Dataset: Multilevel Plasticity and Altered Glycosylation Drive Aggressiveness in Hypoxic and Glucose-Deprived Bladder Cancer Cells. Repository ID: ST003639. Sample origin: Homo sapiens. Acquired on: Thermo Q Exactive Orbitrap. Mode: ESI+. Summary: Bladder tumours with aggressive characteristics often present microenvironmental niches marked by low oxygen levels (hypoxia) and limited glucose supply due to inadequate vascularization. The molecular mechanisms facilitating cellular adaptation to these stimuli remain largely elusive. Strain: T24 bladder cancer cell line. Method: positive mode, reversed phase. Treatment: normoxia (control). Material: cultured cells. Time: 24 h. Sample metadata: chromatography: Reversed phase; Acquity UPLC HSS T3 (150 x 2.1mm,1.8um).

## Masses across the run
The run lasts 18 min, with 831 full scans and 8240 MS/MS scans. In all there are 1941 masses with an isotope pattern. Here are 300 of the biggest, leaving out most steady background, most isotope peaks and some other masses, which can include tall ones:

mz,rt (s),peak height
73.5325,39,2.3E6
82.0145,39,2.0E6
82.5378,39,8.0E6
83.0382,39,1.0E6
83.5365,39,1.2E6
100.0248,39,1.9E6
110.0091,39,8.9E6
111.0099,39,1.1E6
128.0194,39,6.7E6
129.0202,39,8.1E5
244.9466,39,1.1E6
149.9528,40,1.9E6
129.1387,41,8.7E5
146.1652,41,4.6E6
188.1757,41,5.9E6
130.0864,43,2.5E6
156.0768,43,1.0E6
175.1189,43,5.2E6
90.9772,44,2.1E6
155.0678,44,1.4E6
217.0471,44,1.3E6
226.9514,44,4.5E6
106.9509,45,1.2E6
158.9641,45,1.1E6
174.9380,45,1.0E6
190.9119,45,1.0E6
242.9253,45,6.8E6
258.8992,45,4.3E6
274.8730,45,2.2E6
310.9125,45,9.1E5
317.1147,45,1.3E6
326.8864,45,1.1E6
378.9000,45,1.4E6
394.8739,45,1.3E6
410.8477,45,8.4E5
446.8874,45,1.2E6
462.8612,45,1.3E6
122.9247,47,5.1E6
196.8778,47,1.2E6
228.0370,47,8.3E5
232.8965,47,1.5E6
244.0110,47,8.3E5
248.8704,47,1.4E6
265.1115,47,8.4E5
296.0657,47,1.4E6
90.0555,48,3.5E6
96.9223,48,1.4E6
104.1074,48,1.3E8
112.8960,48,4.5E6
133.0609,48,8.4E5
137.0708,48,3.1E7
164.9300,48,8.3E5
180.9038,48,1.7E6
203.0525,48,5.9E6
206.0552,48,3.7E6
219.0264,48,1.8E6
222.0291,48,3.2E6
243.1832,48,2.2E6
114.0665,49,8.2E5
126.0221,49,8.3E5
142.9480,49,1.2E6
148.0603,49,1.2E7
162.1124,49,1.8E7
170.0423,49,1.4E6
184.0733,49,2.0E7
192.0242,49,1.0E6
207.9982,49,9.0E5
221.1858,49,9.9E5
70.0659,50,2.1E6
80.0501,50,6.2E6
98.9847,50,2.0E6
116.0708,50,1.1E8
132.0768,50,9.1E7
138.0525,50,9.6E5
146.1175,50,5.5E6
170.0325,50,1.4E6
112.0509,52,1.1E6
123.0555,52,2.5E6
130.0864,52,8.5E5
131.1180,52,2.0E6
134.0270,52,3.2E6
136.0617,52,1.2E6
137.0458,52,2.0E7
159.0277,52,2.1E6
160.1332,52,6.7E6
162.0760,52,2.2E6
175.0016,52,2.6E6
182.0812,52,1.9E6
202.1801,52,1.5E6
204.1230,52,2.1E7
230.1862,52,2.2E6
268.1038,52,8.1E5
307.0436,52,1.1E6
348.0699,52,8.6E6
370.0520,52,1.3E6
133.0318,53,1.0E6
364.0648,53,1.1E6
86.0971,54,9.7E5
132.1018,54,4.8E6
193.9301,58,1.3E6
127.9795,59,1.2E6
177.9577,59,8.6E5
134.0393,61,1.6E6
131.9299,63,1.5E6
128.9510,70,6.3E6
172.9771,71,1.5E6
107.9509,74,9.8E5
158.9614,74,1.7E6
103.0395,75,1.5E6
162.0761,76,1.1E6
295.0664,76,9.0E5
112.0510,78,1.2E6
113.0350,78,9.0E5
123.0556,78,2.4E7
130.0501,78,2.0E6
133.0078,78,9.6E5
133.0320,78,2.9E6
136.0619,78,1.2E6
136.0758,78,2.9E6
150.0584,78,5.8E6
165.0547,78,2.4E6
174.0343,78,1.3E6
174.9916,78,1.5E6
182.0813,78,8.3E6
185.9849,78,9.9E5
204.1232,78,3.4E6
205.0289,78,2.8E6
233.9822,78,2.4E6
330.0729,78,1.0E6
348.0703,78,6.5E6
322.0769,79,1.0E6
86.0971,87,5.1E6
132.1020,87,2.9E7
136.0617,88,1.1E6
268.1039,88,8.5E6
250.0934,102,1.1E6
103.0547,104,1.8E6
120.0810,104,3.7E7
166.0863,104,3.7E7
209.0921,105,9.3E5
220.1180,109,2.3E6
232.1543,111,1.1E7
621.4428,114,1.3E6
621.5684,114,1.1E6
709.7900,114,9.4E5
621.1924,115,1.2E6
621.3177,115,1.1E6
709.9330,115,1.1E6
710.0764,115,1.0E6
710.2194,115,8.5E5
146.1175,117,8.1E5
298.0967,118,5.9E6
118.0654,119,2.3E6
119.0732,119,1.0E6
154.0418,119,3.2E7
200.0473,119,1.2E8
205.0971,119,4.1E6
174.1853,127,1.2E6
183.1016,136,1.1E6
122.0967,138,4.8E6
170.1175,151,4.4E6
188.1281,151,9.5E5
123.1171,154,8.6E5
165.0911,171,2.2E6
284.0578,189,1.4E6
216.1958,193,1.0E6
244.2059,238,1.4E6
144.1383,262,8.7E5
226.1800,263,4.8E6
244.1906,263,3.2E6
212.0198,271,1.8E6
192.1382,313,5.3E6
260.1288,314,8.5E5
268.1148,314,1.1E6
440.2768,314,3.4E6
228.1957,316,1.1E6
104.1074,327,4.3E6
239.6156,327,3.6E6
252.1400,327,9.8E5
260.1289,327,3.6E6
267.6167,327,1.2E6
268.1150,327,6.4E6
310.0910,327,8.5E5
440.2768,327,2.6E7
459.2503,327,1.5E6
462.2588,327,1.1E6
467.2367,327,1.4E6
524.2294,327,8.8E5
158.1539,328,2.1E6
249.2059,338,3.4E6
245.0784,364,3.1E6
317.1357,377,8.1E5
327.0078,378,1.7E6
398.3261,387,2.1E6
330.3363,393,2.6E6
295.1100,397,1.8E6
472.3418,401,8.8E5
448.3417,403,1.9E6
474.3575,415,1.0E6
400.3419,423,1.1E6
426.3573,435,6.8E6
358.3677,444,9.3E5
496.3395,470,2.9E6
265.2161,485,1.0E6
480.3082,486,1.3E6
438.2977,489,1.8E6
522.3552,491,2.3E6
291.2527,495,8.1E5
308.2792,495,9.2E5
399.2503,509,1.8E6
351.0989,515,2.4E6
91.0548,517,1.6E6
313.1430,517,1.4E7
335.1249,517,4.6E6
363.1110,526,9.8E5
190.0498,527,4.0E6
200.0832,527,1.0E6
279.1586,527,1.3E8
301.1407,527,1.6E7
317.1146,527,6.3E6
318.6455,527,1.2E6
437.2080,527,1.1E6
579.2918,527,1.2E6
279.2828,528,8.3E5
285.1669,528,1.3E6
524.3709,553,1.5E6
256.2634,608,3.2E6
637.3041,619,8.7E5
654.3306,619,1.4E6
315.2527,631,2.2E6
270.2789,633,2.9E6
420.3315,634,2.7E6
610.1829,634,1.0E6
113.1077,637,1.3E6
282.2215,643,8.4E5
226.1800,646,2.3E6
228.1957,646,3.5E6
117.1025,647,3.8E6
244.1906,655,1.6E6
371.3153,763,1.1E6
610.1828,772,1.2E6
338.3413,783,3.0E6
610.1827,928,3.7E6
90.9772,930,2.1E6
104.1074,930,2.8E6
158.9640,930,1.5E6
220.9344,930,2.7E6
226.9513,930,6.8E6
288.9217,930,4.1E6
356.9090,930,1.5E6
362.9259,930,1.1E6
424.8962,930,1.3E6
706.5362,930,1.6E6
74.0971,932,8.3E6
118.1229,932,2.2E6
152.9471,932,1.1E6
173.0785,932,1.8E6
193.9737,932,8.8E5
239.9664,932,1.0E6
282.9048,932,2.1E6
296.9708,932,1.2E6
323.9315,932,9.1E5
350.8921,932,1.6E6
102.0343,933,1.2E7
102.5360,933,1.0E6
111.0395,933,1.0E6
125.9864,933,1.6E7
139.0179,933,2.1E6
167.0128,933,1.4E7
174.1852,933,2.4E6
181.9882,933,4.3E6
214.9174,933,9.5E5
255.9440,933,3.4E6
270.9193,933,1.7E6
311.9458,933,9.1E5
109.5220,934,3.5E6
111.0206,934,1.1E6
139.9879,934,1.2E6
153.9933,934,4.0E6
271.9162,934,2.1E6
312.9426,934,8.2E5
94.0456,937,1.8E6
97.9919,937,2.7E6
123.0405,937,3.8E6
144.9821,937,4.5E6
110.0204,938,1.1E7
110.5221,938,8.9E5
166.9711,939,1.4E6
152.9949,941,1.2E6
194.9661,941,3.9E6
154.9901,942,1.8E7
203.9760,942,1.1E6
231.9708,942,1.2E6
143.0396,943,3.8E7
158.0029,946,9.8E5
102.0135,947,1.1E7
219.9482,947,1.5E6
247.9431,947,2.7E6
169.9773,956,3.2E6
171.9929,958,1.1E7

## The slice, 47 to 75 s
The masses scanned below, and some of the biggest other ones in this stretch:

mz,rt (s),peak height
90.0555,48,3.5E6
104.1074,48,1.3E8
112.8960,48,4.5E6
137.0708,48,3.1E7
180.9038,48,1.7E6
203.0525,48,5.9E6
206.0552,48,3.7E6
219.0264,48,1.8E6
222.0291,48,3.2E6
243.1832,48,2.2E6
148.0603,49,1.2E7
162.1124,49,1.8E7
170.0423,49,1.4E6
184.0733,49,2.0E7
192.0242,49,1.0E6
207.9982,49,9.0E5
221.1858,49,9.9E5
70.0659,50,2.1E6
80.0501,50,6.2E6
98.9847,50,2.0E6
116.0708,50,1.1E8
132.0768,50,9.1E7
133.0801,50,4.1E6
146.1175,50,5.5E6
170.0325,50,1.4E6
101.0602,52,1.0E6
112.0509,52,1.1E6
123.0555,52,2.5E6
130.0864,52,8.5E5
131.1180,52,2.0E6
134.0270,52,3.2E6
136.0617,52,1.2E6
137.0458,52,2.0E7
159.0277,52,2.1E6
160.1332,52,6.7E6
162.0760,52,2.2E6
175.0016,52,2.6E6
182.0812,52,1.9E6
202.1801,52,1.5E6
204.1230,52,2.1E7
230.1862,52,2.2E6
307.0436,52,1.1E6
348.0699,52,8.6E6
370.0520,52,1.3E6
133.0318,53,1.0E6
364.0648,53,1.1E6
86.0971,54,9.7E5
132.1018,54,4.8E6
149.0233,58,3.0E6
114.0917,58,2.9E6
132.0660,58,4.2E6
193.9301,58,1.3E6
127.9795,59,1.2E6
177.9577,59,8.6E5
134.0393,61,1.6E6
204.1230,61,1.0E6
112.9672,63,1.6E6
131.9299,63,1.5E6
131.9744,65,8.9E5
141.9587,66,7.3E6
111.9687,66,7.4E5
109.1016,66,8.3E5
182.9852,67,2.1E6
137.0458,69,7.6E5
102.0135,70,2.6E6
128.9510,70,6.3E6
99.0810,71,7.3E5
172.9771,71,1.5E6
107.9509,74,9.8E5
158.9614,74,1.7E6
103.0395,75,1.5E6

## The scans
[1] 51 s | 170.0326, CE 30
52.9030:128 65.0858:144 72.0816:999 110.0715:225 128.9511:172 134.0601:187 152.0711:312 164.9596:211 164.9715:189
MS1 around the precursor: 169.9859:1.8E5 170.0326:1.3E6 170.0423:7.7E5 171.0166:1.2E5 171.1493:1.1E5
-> The ion is C4H9KN3O2+. Another ion of the same compound would help confirm this.

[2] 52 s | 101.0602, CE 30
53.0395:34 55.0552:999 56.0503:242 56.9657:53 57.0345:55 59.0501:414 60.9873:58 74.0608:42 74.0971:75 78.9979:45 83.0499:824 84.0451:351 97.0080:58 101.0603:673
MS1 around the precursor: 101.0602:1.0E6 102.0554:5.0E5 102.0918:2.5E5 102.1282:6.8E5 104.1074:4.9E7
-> Peaks explained: 83.0499 C5H7O+, 59.0501 C3H7O+, 57.0345 C3H5O+, 55.0552 C4H7+. Ion C5H9O2+, likely [M+H]+ of C5H8O2; structure open. Estimated probability 0.95.
Possible structures for C5H8O2 [M+H]+ (probability): Acetylacetone, CC(=O)CC(C)=O (0.18); 4-Oxopentanal, CC(=O)CCC=O (0.10); Glutaraldehyde, O=CCCCC=O (0.09); other (0.63)

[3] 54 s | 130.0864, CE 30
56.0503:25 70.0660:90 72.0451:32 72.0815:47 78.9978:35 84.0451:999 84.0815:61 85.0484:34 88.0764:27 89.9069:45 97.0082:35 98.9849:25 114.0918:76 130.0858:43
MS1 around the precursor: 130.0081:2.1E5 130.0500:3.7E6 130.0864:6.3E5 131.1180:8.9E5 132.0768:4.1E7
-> Fragment formulas: 84.0815 C5H10N+, 84.0451 C4H6NO+, 72.0815 C4H10N+, 70.0660 C4H8N+. The ion is C6H12NO2+. Estimated probability 1.00.

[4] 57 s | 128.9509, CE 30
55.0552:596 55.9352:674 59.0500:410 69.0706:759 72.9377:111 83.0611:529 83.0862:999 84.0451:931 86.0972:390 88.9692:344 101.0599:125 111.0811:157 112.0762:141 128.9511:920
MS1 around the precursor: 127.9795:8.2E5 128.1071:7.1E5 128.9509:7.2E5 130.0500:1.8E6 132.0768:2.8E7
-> Likely iron adduct ion: FeC2H3NO2+. This scan alone may not settle the call. Estimated probability 0.95.

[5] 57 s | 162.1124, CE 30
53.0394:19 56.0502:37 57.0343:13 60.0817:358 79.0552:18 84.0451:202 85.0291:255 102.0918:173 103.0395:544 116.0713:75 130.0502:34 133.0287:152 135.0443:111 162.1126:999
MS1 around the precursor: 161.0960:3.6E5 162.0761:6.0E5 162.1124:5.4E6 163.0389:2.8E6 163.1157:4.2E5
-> Fragment formulas: 103.0395 C4H7O3+, 85.0291 C4H5O2+, 84.0451 C4H6NO+, 60.0817 C3H10N+. The ion is C7H16NO3+. Estimated probability 1.00.

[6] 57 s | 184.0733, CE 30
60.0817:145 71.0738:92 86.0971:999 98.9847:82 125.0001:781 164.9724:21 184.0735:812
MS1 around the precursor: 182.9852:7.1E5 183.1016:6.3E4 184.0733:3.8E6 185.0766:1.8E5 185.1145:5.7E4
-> Assigned product ions: 125.0001 C2H6O4P+, 98.9847 H4O4P+, 86.0971 C5H12N+, 60.0817 C3H10N+. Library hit: Phosphocholine; C5H15NO4P; [M]+; C[N+](C)(C)CCOP(=O)(O)O. Class: Organic nitrogen compounds > Organonitrogen compounds.

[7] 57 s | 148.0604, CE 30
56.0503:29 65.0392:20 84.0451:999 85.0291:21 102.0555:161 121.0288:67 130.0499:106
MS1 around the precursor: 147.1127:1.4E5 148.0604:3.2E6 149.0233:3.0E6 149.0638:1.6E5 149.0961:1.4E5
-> Fragment formulas: 102.0555 C4H8NO2+, 84.0451 C4H6NO+. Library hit: glutamic acid; C5H9NO4; [M+H]+; NC(CCC(=O)O)C(=O)O. Class: Carboxylic acids and derivatives.

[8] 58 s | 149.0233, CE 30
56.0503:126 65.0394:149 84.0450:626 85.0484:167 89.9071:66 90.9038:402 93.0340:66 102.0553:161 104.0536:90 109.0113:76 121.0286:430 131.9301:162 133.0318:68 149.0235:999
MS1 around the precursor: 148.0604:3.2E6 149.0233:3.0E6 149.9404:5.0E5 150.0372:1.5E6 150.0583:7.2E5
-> Mass differences fit CO to 121.0286. Assigned ions: 121.0286 C7H5O2+, 93.0340 C6H5O+, 65.0394 C5H5+. The ion is C8H5O3+. May be an in-source fragment. Much of the strong signal is not assigned to this ion.

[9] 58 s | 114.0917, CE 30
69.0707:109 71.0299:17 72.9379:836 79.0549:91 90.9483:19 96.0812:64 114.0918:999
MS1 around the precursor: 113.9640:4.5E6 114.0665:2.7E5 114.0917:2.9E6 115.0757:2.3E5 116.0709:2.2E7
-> Assigned product ions: 96.0812 C6H10N+, 79.0549 C6H7+, 69.0707 C5H9+. Tentative composition C6H12NO+. The spectrum may be mixed.

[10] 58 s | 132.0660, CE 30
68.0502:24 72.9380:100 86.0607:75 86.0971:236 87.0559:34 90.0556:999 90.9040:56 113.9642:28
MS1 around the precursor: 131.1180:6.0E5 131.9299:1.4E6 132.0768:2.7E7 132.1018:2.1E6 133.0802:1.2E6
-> Mass differences fit C2H2O to 90.0556. Fragments: 90.0556 C3H8NO2+, 86.0607 C4H8NO+. Ion C5H10NO3+, likely [M+H]+ of C5H9NO3; structure open. Estimated probability 0.84. Likely class: Carboxylic acids and derivatives. The spectrum may be mixed.
Possible structures for C5H9NO3 [M+H]+ (probability): N-acetylalanine, CC(=O)NC(C)C(=O)O (0.19); 2-(1-hydroxyethenylamino)propanoic acid, C=C(O)NC(C)C(=O)O (0.14); 4-hydroxyproline, O=C(O)C1CC(O)CN1 (0.06); other (0.61)

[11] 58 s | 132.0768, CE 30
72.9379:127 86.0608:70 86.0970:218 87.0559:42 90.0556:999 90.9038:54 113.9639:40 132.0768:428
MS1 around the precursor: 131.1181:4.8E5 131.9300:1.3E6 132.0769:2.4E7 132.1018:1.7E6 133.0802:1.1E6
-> Assigned product ions: 90.0556 C3H8NO2+, 87.0559 C3H7N2O+. [M+H]+ of C4H9N3O2, probably Creatine, CN(CC(=O)O)C(=N)N. Estimated probability 0.87. Likely class: Carboxylic acids and derivatives.
Possible structures for C4H9N3O2 [M+H]+ (probability): Creatine, CN(CC(=O)O)C(=N)N (0.87); other (0.13)

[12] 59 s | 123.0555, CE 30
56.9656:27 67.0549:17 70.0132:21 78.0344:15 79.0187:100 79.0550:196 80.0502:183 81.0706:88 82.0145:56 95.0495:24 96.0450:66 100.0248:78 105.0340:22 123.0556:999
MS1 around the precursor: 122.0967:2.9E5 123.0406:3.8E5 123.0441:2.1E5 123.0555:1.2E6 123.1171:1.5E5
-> Mass differences fit HCN to 96.0450, HNCO to 80.0502. Fragment formulas: 96.0450 C5H6NO+, 80.0502 C5H6N+, 79.0187 C5H3O+. Best structure, with high confidence: Nicotinamide, NC(=O)c1cccnc1 (C6H6N2O, [M+H]+).

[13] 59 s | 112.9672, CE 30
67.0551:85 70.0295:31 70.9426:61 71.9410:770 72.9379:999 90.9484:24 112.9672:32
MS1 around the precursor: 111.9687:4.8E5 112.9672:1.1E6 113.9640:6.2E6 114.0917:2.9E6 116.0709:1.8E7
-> Likely inorganic or metal-containing ion. Estimated probability 0.80.

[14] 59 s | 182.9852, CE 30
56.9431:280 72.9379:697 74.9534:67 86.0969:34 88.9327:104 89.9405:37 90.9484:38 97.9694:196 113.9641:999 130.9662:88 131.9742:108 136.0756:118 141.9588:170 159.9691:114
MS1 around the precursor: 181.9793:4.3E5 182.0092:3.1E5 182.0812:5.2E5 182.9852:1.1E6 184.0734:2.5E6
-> Likely inorganic or metal-containing ion. Estimated probability 0.80.

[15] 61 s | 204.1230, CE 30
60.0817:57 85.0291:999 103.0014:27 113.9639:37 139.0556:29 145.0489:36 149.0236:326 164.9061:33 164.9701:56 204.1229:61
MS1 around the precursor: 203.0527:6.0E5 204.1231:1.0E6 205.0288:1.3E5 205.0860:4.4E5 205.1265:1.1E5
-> Assigned ions: 85.0291 C4H5O2+, 60.0817 C3H10N+. The ion is C9H18NO4+. Estimated probability 1.00.
Possible structures for C9H18NO4 [M]+ (probability): Acetylcarnitine, CC(=O)OC(CC(=O)O)C[N+](C)(C)C (0.21); other (0.79)

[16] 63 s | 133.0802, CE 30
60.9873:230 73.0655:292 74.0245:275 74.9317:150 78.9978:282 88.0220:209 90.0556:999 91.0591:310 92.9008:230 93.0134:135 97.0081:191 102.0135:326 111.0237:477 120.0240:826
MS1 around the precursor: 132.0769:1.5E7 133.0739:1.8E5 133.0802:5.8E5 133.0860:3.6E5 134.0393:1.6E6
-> The ion is C4H10N3O2+. What was isolated is the M+1 isotope of that ion. The spectrum may be mixed.

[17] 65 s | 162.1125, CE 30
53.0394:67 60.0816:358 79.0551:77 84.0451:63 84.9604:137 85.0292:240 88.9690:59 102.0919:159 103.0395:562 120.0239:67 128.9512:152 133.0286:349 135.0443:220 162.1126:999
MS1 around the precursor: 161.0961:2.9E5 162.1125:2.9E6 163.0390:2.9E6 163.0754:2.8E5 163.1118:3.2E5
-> Assigned ions: 103.0395 C4H7O3+, 102.0919 C5H12NO+, 85.0292 C4H5O2+, 60.0816 C3H10N+. The ion is C7H16NO3+. Estimated probability 1.00.

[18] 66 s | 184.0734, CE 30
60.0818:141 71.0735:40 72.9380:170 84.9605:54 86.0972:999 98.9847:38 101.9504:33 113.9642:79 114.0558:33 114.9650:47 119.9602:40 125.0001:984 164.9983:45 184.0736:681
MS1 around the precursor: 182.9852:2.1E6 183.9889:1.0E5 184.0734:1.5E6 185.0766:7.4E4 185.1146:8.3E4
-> Fragments: 125.0001 C2H6O4P+, 86.0972 C5H12N+. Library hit: Phosphocholine; C5H14NO4P; [M+H]+; C[N+](C)(C)CCOP(=O)([O-])O. Class: Organic nitrogen compounds > Organonitrogen compounds.

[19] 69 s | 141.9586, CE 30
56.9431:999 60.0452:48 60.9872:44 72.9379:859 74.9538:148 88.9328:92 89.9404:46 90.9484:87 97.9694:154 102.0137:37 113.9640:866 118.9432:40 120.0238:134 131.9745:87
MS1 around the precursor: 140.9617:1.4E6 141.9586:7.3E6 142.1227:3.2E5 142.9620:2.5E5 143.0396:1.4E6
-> Likely inorganic or metal-containing ion. Estimated probability 0.80.

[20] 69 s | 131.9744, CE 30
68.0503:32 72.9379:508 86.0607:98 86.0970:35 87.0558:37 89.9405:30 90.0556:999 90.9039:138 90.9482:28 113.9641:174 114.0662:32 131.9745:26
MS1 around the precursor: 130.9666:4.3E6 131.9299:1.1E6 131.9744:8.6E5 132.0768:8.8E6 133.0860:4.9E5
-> Likely iron adduct ion: FeC2H6NO2+. Estimated probability 0.97. The spectrum may be mixed.

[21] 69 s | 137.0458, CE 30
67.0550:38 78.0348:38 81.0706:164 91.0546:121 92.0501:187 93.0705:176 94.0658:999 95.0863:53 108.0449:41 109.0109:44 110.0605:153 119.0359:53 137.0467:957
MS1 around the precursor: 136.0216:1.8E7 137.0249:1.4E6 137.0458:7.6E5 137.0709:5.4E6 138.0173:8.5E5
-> Ion C5H5N4O+, likely [M+H]+ of C5H4N4O; structure open. The spectrum may be mixed.

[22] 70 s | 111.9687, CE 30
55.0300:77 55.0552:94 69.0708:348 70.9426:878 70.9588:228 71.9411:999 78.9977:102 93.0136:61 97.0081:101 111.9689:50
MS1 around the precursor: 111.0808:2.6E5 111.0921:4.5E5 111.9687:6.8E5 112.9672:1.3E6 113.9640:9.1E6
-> No formula scored well. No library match.

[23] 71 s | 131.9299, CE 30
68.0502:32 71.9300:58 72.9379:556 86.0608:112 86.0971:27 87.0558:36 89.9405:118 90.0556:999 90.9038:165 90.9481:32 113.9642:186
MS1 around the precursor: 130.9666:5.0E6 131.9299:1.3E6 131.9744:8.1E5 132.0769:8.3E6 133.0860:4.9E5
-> No formula scored well. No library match. The spectrum may be mixed.

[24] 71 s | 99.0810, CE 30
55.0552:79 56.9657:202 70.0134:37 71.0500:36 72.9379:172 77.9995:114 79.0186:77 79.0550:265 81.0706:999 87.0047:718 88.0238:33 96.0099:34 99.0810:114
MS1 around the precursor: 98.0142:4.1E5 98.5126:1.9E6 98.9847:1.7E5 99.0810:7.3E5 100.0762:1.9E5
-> Mass differences fit H2O to 81.0706. Assigned product ions: 81.0706 C6H9+, 55.0552 C4H7+. The ion is C6H11O+. The spectrum may be mixed.

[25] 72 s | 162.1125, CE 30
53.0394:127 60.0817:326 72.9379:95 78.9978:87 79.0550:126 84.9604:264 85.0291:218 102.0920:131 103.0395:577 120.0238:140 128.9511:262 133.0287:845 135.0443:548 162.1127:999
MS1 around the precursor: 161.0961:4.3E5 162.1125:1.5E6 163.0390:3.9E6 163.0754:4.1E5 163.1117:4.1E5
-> Mass differences fit C3H9N to 103.0395, C2H4O2 to 102.0920. Peaks explained: 103.0395 C4H7O3+, 85.0291 C4H5O2+, 60.0817 C3H10N+. The ion is C7H16NO3+.

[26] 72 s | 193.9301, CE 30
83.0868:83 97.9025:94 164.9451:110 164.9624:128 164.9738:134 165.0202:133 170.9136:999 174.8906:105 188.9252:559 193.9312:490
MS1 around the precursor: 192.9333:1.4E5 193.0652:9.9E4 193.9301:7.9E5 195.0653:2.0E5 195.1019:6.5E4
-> Likely inorganic or metal-containing ion. This scan alone may not settle the call. Estimated probability 0.78.

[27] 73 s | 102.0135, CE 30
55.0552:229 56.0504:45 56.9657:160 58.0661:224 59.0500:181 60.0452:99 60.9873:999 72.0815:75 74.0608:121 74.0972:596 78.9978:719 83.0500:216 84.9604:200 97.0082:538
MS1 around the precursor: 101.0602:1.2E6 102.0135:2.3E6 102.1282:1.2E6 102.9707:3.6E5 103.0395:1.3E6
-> No formula scored well. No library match.

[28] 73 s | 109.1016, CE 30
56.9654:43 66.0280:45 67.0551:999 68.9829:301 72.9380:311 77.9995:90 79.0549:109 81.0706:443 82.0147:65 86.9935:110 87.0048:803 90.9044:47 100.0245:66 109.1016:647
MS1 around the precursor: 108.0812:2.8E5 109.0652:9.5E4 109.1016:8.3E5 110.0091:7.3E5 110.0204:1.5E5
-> Mass differences fit C2H4 to 81.0706, C3H6 to 67.0551. Tentative composition C8H13+. This scan alone may not settle the call. Estimated probability 0.86.

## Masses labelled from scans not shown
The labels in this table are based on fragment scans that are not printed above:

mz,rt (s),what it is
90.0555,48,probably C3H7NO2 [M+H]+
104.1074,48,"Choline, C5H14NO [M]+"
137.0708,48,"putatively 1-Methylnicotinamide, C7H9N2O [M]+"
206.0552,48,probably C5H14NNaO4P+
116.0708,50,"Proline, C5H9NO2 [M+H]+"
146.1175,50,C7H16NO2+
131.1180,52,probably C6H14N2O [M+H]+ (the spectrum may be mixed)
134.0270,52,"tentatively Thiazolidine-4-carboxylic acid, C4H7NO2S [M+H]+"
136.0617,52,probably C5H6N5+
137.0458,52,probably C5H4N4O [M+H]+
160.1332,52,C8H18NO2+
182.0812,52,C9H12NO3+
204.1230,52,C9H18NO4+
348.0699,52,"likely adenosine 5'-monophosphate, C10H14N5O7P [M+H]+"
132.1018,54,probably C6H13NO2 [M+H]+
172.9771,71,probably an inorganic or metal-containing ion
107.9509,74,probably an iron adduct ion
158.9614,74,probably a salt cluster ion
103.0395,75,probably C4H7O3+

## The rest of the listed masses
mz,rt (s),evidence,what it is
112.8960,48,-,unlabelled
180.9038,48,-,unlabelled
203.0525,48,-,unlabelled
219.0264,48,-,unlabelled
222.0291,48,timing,probably [M+K]+ of the molecule that gives 206.0552 (C5H14NO4P)
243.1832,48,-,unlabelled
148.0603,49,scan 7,"putatively glutamic acid, C5H9NO4 [M+H]+"
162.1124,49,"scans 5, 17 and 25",C7H16NO3+
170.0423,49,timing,probably [M+Na]+ of the molecule that gives 148.0603 (putatively glutamic acid)
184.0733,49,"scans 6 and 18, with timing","putatively Phosphocholine, C5H15NO4P [M]+, though it may just be [M+H]+ of the molecule that gives 206.0552 (C5H14NO4P)"
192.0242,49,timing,probably [M+2Na-H]+ of the molecule that gives 148.0603 (putatively glutamic acid)
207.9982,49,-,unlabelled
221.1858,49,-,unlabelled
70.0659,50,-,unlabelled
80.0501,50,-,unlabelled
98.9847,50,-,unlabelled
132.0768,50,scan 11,"likely Creatine, C4H9N3O2 [M+H]+"
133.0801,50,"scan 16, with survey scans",probably an isotope peak of 132.0768
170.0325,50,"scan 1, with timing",probably [M+K]+ of the molecule that gives 132.0768 (likely Creatine)
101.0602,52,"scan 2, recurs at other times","probably C5H8O2 [M+H]+ (perhaps background, or a peak's tail)"
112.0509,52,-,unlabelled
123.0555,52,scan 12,"likely Nicotinamide, C6H6N2O [M+H]+"
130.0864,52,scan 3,C6H12NO2+
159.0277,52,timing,probably [M+Na]+ of the molecule that gives 137.0458 (C5H4N4O)
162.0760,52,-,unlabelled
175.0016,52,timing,probably [M+K]+ of the molecule that gives 137.0458 (C5H4N4O)
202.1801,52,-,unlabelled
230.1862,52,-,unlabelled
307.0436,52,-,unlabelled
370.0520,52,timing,probably [M+Na]+ of the molecule that gives 348.0699 (likely adenosine 5'-monophosphate)
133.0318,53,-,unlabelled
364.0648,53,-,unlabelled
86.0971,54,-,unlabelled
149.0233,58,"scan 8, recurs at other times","probably C8H5O3+ (the spectrum may be mixed) (perhaps background, or a peak's tail)"
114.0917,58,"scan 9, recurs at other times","tentatively C6H12NO+ (the spectrum may be mixed) (perhaps background, or a peak's tail)"
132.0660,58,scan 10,probably C5H9NO3 [M+H]+ (the spectrum may be mixed)
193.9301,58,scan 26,probably an inorganic or metal-containing ion
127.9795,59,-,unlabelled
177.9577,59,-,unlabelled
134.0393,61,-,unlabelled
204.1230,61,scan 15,C9H18NO4+
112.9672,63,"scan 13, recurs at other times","probably an inorganic or metal-containing ion (perhaps background, or a peak's tail)"
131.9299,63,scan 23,unlabelled
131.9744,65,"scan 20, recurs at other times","probably an iron adduct ion (perhaps background, or a peak's tail)"
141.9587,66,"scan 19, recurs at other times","probably an inorganic or metal-containing ion (perhaps background, or a peak's tail)"
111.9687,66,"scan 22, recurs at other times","unlabelled (perhaps background, or a peak's tail)"
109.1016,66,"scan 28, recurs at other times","tentatively C8H13+ (perhaps background, or a peak's tail)"
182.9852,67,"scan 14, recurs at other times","probably an inorganic or metal-containing ion (perhaps background, or a peak's tail)"
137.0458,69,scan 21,probably C5H4N4O [M+H]+ (the spectrum may be mixed)
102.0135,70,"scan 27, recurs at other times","unlabelled (perhaps background, or a peak's tail)"
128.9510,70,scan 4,probably an iron adduct ion
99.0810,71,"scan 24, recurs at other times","probably C6H11O+ (the spectrum may be mixed) (perhaps background, or a peak's tail)"

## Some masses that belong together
- At 48 s, 2 masses probably come from one molecule, C5H14NO4P: 206.0552 [M+Na]+ and 222.0291 [M+K]+.
- At 49 s, 3 masses probably come from one molecule, putatively glutamic acid (C5H9NO4): 148.0603 [M+H]+, 170.0423 [M+Na]+ and 192.0242 [M+2Na-H]+.
- At 50 s, 2 masses probably come from one molecule, likely Creatine (C4H9N3O2): 132.0768 [M+H]+ and 170.0325 [M+K]+.
- At 52 s, 2 masses probably come from one molecule, likely adenosine 5'-monophosphate (C10H14N5O7P): 348.0699 [M+H]+ and 370.0520 [M+Na]+.
- At 52 s, 3 masses probably come from one molecule, C5H4N4O: 137.0458 [M+H]+, 159.0277 [M+Na]+ and 175.0016 [M+K]+.